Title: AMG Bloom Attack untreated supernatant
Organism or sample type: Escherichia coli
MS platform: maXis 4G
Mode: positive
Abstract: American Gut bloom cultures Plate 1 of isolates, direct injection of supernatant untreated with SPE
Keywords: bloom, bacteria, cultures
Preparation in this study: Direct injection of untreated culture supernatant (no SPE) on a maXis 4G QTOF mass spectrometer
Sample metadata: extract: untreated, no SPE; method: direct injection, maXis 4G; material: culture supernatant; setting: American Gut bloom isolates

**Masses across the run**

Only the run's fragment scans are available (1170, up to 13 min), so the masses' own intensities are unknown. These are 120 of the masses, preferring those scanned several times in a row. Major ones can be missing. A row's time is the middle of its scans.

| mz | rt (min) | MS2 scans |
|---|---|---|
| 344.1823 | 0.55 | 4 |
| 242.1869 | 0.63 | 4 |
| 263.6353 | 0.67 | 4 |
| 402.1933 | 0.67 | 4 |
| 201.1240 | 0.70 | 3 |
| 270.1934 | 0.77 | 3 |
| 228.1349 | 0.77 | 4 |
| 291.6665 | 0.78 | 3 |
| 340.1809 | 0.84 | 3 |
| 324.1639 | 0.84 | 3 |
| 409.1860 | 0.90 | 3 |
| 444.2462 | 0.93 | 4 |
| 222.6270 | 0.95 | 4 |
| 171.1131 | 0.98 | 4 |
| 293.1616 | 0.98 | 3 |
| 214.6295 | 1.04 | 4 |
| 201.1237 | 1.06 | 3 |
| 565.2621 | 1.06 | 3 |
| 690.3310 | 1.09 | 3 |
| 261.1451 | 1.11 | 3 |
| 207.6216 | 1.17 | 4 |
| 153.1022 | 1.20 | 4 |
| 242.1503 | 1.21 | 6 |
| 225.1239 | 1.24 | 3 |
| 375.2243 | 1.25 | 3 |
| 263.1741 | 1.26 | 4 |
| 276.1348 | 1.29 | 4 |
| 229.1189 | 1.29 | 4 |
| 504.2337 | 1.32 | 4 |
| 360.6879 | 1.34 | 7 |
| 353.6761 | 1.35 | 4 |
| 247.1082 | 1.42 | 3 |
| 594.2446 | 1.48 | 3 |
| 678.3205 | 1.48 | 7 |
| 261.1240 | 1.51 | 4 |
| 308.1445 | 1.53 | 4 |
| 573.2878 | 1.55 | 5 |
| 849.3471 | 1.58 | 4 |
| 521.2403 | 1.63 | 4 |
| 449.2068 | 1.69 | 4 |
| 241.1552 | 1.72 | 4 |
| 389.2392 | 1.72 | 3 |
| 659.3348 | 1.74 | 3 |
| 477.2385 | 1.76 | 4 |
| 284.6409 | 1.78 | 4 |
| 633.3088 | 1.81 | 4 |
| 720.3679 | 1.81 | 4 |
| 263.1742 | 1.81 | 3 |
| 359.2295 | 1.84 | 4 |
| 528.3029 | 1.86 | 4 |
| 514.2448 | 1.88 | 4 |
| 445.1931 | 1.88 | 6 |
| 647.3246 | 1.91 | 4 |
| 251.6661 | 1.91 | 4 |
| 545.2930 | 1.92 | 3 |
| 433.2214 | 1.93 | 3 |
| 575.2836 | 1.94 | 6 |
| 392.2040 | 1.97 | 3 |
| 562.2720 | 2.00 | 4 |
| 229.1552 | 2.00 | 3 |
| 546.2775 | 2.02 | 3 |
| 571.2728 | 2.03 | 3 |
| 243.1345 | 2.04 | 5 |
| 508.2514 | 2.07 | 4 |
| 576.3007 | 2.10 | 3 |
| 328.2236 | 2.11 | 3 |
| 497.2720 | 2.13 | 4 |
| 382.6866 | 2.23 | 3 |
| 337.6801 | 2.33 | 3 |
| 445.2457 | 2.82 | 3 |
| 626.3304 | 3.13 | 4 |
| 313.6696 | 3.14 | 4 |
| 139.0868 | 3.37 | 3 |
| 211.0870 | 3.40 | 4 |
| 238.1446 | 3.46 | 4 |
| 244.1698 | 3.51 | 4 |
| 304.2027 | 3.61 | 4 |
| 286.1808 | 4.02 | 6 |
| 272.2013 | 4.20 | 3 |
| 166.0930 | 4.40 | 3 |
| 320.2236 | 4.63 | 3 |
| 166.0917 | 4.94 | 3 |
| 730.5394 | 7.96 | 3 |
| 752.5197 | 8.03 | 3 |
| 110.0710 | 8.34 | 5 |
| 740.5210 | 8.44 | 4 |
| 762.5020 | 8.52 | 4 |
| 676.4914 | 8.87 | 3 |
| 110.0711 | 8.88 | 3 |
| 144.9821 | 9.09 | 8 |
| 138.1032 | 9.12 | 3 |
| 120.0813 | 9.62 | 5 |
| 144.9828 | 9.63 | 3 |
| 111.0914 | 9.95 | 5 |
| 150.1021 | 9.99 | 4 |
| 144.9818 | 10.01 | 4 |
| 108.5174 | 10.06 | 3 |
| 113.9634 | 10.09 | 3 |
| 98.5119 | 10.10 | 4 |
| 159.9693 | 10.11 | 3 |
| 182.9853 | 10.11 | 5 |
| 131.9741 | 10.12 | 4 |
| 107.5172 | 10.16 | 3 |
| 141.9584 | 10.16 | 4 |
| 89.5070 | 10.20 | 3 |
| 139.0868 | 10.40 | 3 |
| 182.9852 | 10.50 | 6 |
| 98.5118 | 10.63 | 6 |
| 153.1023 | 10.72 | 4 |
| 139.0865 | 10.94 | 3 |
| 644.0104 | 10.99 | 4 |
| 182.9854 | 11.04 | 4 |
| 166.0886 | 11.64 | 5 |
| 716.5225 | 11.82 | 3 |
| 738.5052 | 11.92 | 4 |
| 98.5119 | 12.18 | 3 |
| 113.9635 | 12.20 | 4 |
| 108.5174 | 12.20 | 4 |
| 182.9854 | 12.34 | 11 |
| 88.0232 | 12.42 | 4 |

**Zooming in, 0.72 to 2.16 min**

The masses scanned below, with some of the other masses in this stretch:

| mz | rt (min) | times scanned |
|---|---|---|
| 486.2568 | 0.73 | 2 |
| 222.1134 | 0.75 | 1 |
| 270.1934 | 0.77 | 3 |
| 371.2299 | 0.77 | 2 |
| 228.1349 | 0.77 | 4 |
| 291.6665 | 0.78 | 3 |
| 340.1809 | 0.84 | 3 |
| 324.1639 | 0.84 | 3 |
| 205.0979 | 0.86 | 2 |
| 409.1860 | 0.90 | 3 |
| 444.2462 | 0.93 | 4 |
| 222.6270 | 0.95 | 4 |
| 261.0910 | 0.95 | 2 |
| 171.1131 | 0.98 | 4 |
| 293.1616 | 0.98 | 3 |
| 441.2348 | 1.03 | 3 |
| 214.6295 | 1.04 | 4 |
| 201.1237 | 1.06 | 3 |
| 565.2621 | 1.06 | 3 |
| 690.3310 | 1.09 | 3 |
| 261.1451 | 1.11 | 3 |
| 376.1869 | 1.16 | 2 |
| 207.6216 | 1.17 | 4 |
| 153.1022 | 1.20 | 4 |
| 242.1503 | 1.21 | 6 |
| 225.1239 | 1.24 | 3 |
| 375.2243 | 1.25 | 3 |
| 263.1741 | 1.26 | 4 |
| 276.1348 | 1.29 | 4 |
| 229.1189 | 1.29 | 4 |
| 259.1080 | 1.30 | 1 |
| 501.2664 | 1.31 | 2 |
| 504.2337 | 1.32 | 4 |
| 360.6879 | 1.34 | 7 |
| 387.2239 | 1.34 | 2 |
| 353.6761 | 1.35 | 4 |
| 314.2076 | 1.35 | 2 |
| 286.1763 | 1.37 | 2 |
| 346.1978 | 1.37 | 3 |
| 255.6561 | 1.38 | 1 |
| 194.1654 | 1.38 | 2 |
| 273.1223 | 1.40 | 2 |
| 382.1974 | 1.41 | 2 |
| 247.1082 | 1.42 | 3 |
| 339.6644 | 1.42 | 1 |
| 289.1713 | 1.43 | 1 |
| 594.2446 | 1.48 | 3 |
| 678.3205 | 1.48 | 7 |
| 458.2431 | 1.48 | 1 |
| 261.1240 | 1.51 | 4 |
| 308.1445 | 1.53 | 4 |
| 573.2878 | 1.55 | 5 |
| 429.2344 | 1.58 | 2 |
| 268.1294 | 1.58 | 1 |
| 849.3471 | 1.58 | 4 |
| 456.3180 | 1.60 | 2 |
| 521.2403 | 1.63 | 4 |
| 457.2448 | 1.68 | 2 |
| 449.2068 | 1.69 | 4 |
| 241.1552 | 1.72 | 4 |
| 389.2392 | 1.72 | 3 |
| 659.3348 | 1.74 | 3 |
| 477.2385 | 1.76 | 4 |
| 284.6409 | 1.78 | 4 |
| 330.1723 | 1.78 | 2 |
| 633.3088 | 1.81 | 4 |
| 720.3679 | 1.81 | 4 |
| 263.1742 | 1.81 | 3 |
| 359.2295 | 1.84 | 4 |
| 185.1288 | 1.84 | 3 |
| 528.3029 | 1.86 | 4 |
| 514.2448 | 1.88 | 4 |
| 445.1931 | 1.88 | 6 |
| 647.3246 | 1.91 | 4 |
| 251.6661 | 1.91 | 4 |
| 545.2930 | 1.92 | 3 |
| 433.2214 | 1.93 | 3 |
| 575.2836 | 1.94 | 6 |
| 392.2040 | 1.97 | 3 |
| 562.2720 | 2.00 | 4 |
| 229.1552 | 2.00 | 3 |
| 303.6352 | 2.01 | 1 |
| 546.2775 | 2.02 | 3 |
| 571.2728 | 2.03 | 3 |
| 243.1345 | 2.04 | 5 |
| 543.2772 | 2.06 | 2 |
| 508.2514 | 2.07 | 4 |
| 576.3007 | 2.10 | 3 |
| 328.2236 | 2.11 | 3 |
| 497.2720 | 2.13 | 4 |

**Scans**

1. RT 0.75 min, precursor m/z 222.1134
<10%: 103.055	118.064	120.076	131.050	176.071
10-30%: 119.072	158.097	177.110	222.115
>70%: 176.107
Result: [M+H]+ of C12H15NO3; best candidate, uncertain: 2-(2-oxopropylamino)-3-phenylpropanoic acid, CC(=O)CNC(Cc1ccccc1)C(=O)O.
Candidates for C12H15NO3 [M+H]+, with the chance of each: 2-(2-oxopropylamino)-3-phenylpropanoic acid, CC(=O)CNC(Cc1ccccc1)C(=O)O 0.53; something else 0.47
Assigned peaks: 119.072 = C8H9N+•; 158.097 = C11H12N+ loss of CH2O2 + H2O; 176.107 = C11H14NO+ loss of CH2O2; 222.115 = C12H16NO3+ (precursor)

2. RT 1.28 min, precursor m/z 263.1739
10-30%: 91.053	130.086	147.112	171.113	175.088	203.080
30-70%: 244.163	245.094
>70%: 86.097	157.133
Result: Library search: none. No formula scored well. By mass alone: 147.112 C6H15N2O2+, 86.097 C5H12N+.

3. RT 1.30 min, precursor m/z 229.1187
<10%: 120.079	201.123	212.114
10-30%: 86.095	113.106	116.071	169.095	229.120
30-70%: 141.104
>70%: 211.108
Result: Likely formula C10H16N2O4 ([M+H]+, ion C10H17N2O4+). Class: Carboxylic acids and derivatives. A better scan would help confirm this.
Candidates for C10H16N2O4 [M+H]+, with the chance of each: CC(C)CC1NC(=O)C(CC(=O)O)NC1=O 0.21; something else 0.79
Assigned peaks: 116.071 = C5H10NO2+; 201.123 = C9H17N2O3+ loss of CO; 211.108 = C10H15N2O3+ loss of H2O; 229.120 = C10H17N2O4+ (precursor)

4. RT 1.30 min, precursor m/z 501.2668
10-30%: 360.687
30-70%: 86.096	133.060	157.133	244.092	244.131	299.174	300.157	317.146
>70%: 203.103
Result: Tentative composition C21H37N6O8+.
Assigned peaks: 86.096 = C5H12N+; 157.133 = C8H17N2O+; 244.092 = C9H14N3O5+; 299.174 = C18H23N2O2+; 317.146 = C12H21N4O6+

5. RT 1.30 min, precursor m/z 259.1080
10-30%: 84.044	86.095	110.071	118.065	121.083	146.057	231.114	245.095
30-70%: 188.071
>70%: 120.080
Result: Tentative composition C14H15N2O3+.
Assigned peaks: 84.044 = C4H6NO+; 118.065 = C8H8N+; 120.080 = C8H10N+; 188.071 = C11H10NO2+ loss of C3H5NO; 231.114 = C13H15N2O2+ loss of CO

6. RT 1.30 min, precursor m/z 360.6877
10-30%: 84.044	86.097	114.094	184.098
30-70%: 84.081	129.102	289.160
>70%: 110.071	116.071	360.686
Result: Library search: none. No formula scored well. By mass alone: 116.071 C5H10NO2+, 86.097 C5H12N+, 84.081 C5H10N+, 84.044 C4H6NO+.

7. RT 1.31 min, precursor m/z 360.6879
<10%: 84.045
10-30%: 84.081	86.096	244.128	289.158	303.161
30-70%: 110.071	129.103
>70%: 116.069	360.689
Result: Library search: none. No formula scored well. By mass alone: 129.103 C6H13N2O+, 110.071 C5H8N3+, 86.096 C5H12N+, 84.081 C5H10N+, 84.045 C4H6NO+.

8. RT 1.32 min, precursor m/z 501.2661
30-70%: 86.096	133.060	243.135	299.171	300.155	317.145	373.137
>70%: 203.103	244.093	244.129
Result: Tentative composition C21H37N6O8+.
Assigned peaks: 86.096 = C5H12N+; 133.060 = C4H9N2O3+; 244.093 = C9H14N3O5+; 244.129 = C10H18N3O4+; 300.155 = C13H22N3O5+; 317.145 = C12H21N4O6+; 373.137 = C14H21N4O8+

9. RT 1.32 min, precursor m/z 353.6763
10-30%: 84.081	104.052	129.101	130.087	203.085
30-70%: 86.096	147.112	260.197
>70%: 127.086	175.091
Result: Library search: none. No formula scored well. By mass alone: 147.112 C6H15N2O2+, 130.087 C6H12NO2+, 86.096 C5H12N+, 84.081 C5H10N+.

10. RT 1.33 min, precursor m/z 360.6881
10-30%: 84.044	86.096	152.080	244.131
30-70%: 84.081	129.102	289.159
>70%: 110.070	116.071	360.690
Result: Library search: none. No formula scored well. By mass alone: 116.071 C5H10NO2+, 110.070 C5H8N3+, 86.096 C5H12N+, 84.081 C5H10N+, 84.044 C4H6NO+.

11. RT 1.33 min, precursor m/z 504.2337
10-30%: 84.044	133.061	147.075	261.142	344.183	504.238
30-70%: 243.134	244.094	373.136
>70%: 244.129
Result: Likely formula C20H33N5O10 ([M+H]+, ion C20H34N5O10+). A better scan would help confirm this.
Assigned peaks: 84.044 = C4H6NO+; 133.061 = C4H9N2O3+; 147.075 = C5H11N2O3+; 243.134 = C11H19N2O4+; 244.129 = C10H18N3O4+; 373.136 = C14H21N4O8+

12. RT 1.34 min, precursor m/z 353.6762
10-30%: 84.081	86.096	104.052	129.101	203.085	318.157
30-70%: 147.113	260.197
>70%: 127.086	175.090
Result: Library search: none. No formula scored well. By mass alone: 147.113 C6H15N2O2+, 86.096 C5H12N+, 84.081 C5H10N+.

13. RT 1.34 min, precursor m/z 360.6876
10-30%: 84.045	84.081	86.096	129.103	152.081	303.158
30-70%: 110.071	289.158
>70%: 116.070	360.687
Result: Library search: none. No formula scored well. By mass alone: 152.081 C7H10N3O+, 129.103 C6H13N2O+, 116.070 C5H10NO2+, 86.096 C5H12N+, 84.081 C5H10N+, 84.045 C4H6NO+.

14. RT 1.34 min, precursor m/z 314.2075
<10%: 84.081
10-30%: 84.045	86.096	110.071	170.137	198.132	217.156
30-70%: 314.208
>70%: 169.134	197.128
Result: Likely formula C15H27N3O4 ([M+H]+, ion C15H28N3O4+).
Assigned peaks: 84.045 = C4H6NO+; 84.081 = C5H10N+; 86.096 = C5H12N+; 110.071 = C5H8N3+; 169.134 = C9H17N2O+; 197.128 = C10H17N2O2+; 217.156 = C13H19N3+•; 314.208 = C15H28N3O4+ (precursor)

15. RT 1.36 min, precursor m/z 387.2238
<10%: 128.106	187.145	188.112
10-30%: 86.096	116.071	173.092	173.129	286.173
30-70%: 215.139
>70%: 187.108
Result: Tentative composition C17H31N4O6+.
Assigned peaks: 86.096 = C5H12N+; 116.071 = C5H10NO2+; 173.092 = C7H13N2O3+; 173.129 = C8H17N2O2+; 187.108 = C8H15N2O3+; 215.139 = C10H19N2O3+

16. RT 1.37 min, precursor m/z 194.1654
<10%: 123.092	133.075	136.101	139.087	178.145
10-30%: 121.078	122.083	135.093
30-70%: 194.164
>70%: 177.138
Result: Likely formula C11H19N3 ([M+H]+, ion C11H20N3+). A better scan would help confirm this.
Assigned peaks: 122.083 = C7H10N2+•; 123.092 = C7H11N2+ loss of C4H9N; 177.138 = C11H17N2+ loss of NH3; 194.164 = C11H20N3+ (precursor)

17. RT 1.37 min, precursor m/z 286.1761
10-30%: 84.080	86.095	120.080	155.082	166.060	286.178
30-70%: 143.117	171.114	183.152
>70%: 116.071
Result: Likely formula C13H23N3O4 ([M+H]+, ion C13H24N3O4+).

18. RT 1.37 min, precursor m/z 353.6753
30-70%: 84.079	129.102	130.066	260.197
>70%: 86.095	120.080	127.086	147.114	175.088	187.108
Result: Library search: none. No formula scored well. By mass alone: 120.080 C8H10N+.

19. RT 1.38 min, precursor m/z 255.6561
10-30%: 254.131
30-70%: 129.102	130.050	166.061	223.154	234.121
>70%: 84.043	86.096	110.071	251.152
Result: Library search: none. No formula scored well.

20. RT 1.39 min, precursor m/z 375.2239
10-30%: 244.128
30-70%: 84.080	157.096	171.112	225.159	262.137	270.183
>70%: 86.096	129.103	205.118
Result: Tentative composition C16H31N4O6+.
Assigned peaks: 84.080 = C5H10N+; 86.096 = C5H12N+; 129.103 = C6H13N2O+; 171.112 = C8H15N2O2+; 205.118 = C8H17N2O4+; 225.159 = C12H21N2O2+; 244.128 = C10H18N3O4+

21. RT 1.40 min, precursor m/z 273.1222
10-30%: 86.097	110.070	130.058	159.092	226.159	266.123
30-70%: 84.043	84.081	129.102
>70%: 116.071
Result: Tentative composition C13H18N2NaO3+.
Candidates for C13H18N2O3 [M+Na]+, with the chance of each: Lacosamide, COCC(NC(C)=O)C(=O)NCc1ccccc1 0.18; something else 0.82
Assigned peaks: 84.043 = C2H7NNaO+; 84.081 = C5H10N+; 86.097 = C5H12N+; 116.071 = C5H10NO2+; 129.102 = C6H13N2O+; 159.092 = C10H11N2+

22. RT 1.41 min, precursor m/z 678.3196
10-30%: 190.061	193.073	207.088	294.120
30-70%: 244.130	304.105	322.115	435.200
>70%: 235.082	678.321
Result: Tentative composition C29H44N9O10+.
Assigned peaks: 190.061 = C9H8N3O2+; 193.073 = C8H9N4O2+; 207.088 = C9H11N4O2+; 678.321 = C29H44N9O10+ (precursor)

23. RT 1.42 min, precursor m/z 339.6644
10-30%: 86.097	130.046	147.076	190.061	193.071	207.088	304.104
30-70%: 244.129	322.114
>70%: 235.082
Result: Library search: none. No formula scored well. By mass alone: 86.097 C5H12N+.

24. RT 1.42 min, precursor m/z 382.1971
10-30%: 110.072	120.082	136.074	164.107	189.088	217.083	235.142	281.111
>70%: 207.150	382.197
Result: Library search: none. No formula scored well.

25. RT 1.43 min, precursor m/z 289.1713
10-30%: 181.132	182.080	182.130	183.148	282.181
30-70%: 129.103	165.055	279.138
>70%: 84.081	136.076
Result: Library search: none. No formula scored well. By mass alone: 129.103 C6H13N2O+, 84.081 C5H10N+.

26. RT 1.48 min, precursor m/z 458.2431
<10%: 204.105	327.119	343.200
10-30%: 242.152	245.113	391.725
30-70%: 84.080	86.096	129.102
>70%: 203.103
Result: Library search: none. No formula scored well. By mass alone: 86.096 C5H12N+, 84.080 C5H10N+.

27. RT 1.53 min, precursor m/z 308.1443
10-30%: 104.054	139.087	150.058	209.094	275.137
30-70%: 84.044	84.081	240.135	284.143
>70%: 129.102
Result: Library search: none. No formula scored well. By mass alone: 139.087 C7H11N2O+, 84.081 C5H10N+, 84.044 C4H6NO+.

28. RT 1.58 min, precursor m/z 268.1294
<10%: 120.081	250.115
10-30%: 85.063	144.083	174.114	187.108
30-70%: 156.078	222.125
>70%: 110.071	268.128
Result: Likely formula C12H17N3O4 ([M+H]+, ion C12H18N3O4+). Class: Carboxylic acids and derivatives.
Assigned peaks: 110.071 = C5H8N3+; 120.081 = C8H10N+; 174.114 = C11H14N2+•; 187.108 = C8H15N2O3+ loss of C4H3NO; 268.128 = C12H18N3O4+ (precursor)

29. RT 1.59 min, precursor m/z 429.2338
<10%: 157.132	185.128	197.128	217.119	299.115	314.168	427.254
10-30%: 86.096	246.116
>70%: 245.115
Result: Likely formula C19H32N4O7 ([M+H]+, ion C19H33N4O7+).

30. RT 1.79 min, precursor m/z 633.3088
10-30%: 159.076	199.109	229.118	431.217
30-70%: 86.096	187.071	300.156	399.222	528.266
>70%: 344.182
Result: Tentative composition C26H45N6O12+.
Assigned peaks: 86.096 = C5H12N+; 159.076 = C6H11N2O3+; 187.071 = C7H11N2O4+; 199.109 = C12H13N3+•; 300.156 = C13H22N3O5+; 344.182 = C15H26N3O6+; 431.217 = C23H31N2O6+; 528.266 = C23H38N5O9+

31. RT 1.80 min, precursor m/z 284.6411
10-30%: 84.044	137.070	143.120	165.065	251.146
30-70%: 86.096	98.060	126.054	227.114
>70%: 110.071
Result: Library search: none. No formula scored well. By mass alone: 84.044 C4H6NO+.

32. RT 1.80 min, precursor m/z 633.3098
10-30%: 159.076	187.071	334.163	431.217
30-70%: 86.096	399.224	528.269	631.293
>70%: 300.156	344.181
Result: Tentative composition C26H45N6O12+.
Assigned peaks: 86.096 = C5H12N+; 159.076 = C6H11N2O3+; 187.071 = C7H11N2O4+; 300.156 = C13H22N3O5+; 344.181 = C15H26N3O6+; 431.217 = C23H31N2O6+; 528.269 = C23H38N5O9+

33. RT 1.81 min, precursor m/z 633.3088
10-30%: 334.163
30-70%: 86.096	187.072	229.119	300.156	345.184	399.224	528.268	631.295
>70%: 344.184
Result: Tentative composition C26H45N6O12+.
Assigned peaks: 86.096 = C5H12N+; 300.156 = C13H22N3O5+; 528.268 = C23H38N5O9+

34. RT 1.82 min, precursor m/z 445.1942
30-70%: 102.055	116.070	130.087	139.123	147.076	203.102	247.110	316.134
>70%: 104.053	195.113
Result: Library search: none. No formula scored well. By mass alone: 139.123 C8H15N2+, 130.087 C6H12NO2+, 116.070 C5H10NO2+, 102.055 C4H8NO2+.

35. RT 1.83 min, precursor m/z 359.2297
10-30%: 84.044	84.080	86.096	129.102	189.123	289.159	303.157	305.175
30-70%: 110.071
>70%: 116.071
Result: Likely formula C16H30N4O5 ([M+H]+, ion C16H31N4O5+). A better scan would help confirm this.
Assigned peaks: 84.044 = C4H6NO+; 84.080 = C5H10N+; 86.096 = C5H12N+; 110.071 = C5H8N3+; 116.071 = C5H10NO2+; 129.102 = C6H13N2O+; 189.123 = C8H17N2O3+; 305.175 = C16H23N3O3+•

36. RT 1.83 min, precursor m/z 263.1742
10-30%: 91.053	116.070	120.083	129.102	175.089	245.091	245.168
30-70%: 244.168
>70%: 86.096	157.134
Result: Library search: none. No formula scored well. By mass alone: 157.134 C8H17N2O+, 116.070 C5H10NO2+, 86.096 C5H12N+.

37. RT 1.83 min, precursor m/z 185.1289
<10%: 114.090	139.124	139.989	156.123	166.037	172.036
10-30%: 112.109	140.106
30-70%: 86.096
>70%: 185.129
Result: Likely formula C9H16N2O2 ([M+H]+, ion C9H17N2O2+).

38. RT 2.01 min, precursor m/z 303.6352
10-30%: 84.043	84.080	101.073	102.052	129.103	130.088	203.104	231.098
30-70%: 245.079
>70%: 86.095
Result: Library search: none. No formula scored well. By mass alone: 86.095 C5H12N+, 84.080 C5H10N+.

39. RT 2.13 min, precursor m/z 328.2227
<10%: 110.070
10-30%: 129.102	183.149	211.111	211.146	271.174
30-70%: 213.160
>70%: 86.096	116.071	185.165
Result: Likely formula C16H29N3O4 ([M+H]+, ion C16H30N3O4+).
Candidates for C16H29N3O4 [M+H]+, with the chance of each: Val-Leu-Pro, CC(C)CC(NC(=O)C(N)C(C)C)C(=O)N1CCCC1C(=O)O 0.04; Leu-Val-Pro, CC(C)CC(N)C(=O)NC(C(=O)N1CCCC1C(=O)O)C(C)C 0.04; Val-Ile-Pro, CCC(C)C(NC(=O)C(N)C(C)C)C(=O)N1CCCC1C(=O)O 0.03; Ile-Val-Pro, CCC(C)C(N)C(=O)NC(C(=O)N1CCCC1C(=O)O)C(C)C 0.03; something else 0.86
Assigned peaks: 86.096 = C5H12N+; 110.070 = C5H8N3+; 116.071 = C5H10NO2+; 129.102 = C6H13N2O+; 183.149 = C10H19N2O+; 185.165 = C10H21N2O+; 213.160 = C11H21N2O2+

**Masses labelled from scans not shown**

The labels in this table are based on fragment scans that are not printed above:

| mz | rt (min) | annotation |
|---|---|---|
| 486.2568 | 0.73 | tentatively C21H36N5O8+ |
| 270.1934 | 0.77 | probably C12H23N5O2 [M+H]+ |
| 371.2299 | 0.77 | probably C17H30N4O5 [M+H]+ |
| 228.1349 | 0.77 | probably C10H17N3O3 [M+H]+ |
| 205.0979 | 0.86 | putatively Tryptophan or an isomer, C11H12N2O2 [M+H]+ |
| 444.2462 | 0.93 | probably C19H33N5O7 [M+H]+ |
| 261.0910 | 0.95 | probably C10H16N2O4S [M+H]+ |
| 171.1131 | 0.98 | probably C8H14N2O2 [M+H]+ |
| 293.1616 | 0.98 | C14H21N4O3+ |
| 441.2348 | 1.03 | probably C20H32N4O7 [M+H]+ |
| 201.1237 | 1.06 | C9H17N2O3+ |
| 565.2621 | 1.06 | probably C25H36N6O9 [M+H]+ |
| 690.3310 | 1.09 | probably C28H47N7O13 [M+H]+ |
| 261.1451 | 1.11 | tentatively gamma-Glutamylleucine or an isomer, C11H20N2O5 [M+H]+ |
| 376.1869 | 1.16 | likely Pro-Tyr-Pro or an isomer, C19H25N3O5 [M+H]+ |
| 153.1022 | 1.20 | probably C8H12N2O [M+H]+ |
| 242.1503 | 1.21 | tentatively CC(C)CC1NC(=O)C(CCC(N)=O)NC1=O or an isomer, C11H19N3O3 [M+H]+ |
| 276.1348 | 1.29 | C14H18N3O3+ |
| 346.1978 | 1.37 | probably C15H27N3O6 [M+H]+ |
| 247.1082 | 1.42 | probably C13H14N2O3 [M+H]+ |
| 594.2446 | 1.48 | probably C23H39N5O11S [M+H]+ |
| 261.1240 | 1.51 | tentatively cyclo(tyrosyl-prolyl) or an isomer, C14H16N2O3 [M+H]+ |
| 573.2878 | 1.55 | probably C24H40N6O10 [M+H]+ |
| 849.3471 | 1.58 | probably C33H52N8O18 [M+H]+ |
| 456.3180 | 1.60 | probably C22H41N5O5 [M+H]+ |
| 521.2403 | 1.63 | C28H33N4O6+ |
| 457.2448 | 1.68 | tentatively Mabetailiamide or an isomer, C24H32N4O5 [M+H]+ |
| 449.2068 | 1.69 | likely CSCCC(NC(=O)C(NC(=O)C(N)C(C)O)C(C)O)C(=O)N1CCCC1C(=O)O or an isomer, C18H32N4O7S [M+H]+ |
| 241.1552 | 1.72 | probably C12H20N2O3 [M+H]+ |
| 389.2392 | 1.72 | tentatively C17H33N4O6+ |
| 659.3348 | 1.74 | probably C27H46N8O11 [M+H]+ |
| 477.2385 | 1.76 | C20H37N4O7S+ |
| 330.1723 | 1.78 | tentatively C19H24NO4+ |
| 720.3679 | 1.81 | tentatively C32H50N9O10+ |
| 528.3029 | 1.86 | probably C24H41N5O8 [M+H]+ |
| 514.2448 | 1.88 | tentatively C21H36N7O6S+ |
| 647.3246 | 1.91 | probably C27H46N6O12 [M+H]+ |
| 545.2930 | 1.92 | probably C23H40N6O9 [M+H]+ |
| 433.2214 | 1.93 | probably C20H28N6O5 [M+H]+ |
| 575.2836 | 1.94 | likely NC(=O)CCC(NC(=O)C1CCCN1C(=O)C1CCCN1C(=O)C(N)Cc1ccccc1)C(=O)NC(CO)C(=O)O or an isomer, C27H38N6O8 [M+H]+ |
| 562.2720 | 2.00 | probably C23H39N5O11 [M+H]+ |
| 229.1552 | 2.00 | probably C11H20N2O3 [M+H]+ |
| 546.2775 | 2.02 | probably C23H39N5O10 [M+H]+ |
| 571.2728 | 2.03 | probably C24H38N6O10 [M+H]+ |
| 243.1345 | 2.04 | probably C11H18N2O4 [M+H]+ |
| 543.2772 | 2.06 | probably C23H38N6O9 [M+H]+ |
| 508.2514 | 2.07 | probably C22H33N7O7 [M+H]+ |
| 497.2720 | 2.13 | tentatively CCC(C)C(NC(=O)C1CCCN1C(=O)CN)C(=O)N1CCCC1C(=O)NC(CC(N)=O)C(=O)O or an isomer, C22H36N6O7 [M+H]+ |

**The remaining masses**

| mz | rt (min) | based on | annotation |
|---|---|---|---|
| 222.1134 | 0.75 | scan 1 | tentatively 2-(2-oxopropylamino)-3-phenylpropanoic acid, C12H15NO3 [M+H]+ |
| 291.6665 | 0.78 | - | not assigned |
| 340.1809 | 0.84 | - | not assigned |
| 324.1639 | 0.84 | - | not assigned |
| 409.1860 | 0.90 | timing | probably [2M+H]+ of the molecule that gives 205.0979 (putatively Tryptophan or an isomer) |
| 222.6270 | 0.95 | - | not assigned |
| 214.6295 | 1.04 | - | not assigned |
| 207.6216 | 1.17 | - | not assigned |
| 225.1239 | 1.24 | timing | probably [M+H-NH3]+ of the molecule that gives 242.1503 (tentatively CC(C)CC1NC(=O)C(CCC(N)=O)NC1=O or an isomer) |
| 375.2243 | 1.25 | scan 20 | tentatively C16H31N4O6+ |
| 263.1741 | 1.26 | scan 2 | not assigned |
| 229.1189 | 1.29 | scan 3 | probably C10H16N2O4 [M+H]+ |
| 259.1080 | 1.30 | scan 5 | tentatively C14H15N2O3+ |
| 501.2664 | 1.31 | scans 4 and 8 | tentatively C21H37N6O8+ |
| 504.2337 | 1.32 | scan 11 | probably C20H33N5O10 [M+H]+ |
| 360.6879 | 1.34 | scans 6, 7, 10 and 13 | not assigned |
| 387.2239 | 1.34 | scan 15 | tentatively C17H31N4O6+ |
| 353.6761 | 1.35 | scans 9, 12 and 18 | not assigned |
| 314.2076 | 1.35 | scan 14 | probably C15H27N3O4 [M+H]+ |
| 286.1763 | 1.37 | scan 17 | probably C13H23N3O4 [M+H]+ |
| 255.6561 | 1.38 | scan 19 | not assigned |
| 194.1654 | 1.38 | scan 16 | probably C11H19N3 [M+H]+ |
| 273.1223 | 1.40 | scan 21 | tentatively C13H18N2NaO3+ |
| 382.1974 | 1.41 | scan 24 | not assigned |
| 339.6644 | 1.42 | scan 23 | not assigned |
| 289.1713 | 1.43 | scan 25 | not assigned |
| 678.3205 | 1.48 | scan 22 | tentatively C29H44N9O10+ |
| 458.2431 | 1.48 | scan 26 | not assigned |
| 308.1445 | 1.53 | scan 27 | not assigned |
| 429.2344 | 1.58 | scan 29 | probably C19H32N4O7 [M+H]+ |
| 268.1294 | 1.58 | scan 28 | probably C12H17N3O4 [M+H]+ |
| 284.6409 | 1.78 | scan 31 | not assigned |
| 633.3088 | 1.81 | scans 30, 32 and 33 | tentatively C26H45N6O12+ |
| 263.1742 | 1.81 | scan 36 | not assigned |
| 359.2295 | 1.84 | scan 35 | probably C16H30N4O5 [M+H]+ |
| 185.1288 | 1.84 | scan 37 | probably C9H16N2O2 [M+H]+ |
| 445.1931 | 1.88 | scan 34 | not assigned |
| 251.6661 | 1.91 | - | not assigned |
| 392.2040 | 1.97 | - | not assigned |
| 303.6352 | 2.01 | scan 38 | not assigned |
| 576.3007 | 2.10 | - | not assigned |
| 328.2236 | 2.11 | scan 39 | probably C16H29N3O4 [M+H]+ |

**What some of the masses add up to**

- At 0.86 min, 2 masses probably come from one molecule, putatively Tryptophan or an isomer (C11H12N2O2): 205.0979 [M+H]+ and 409.1860 [2M+H]+.
- At 1.21 min, 2 masses probably come from one molecule, tentatively CC(C)CC1NC(=O)C(CCC(N)=O)NC1=O or an isomer (C11H19N3O3): 242.1503 [M+H]+ and 225.1239 [M+H-NH3]+.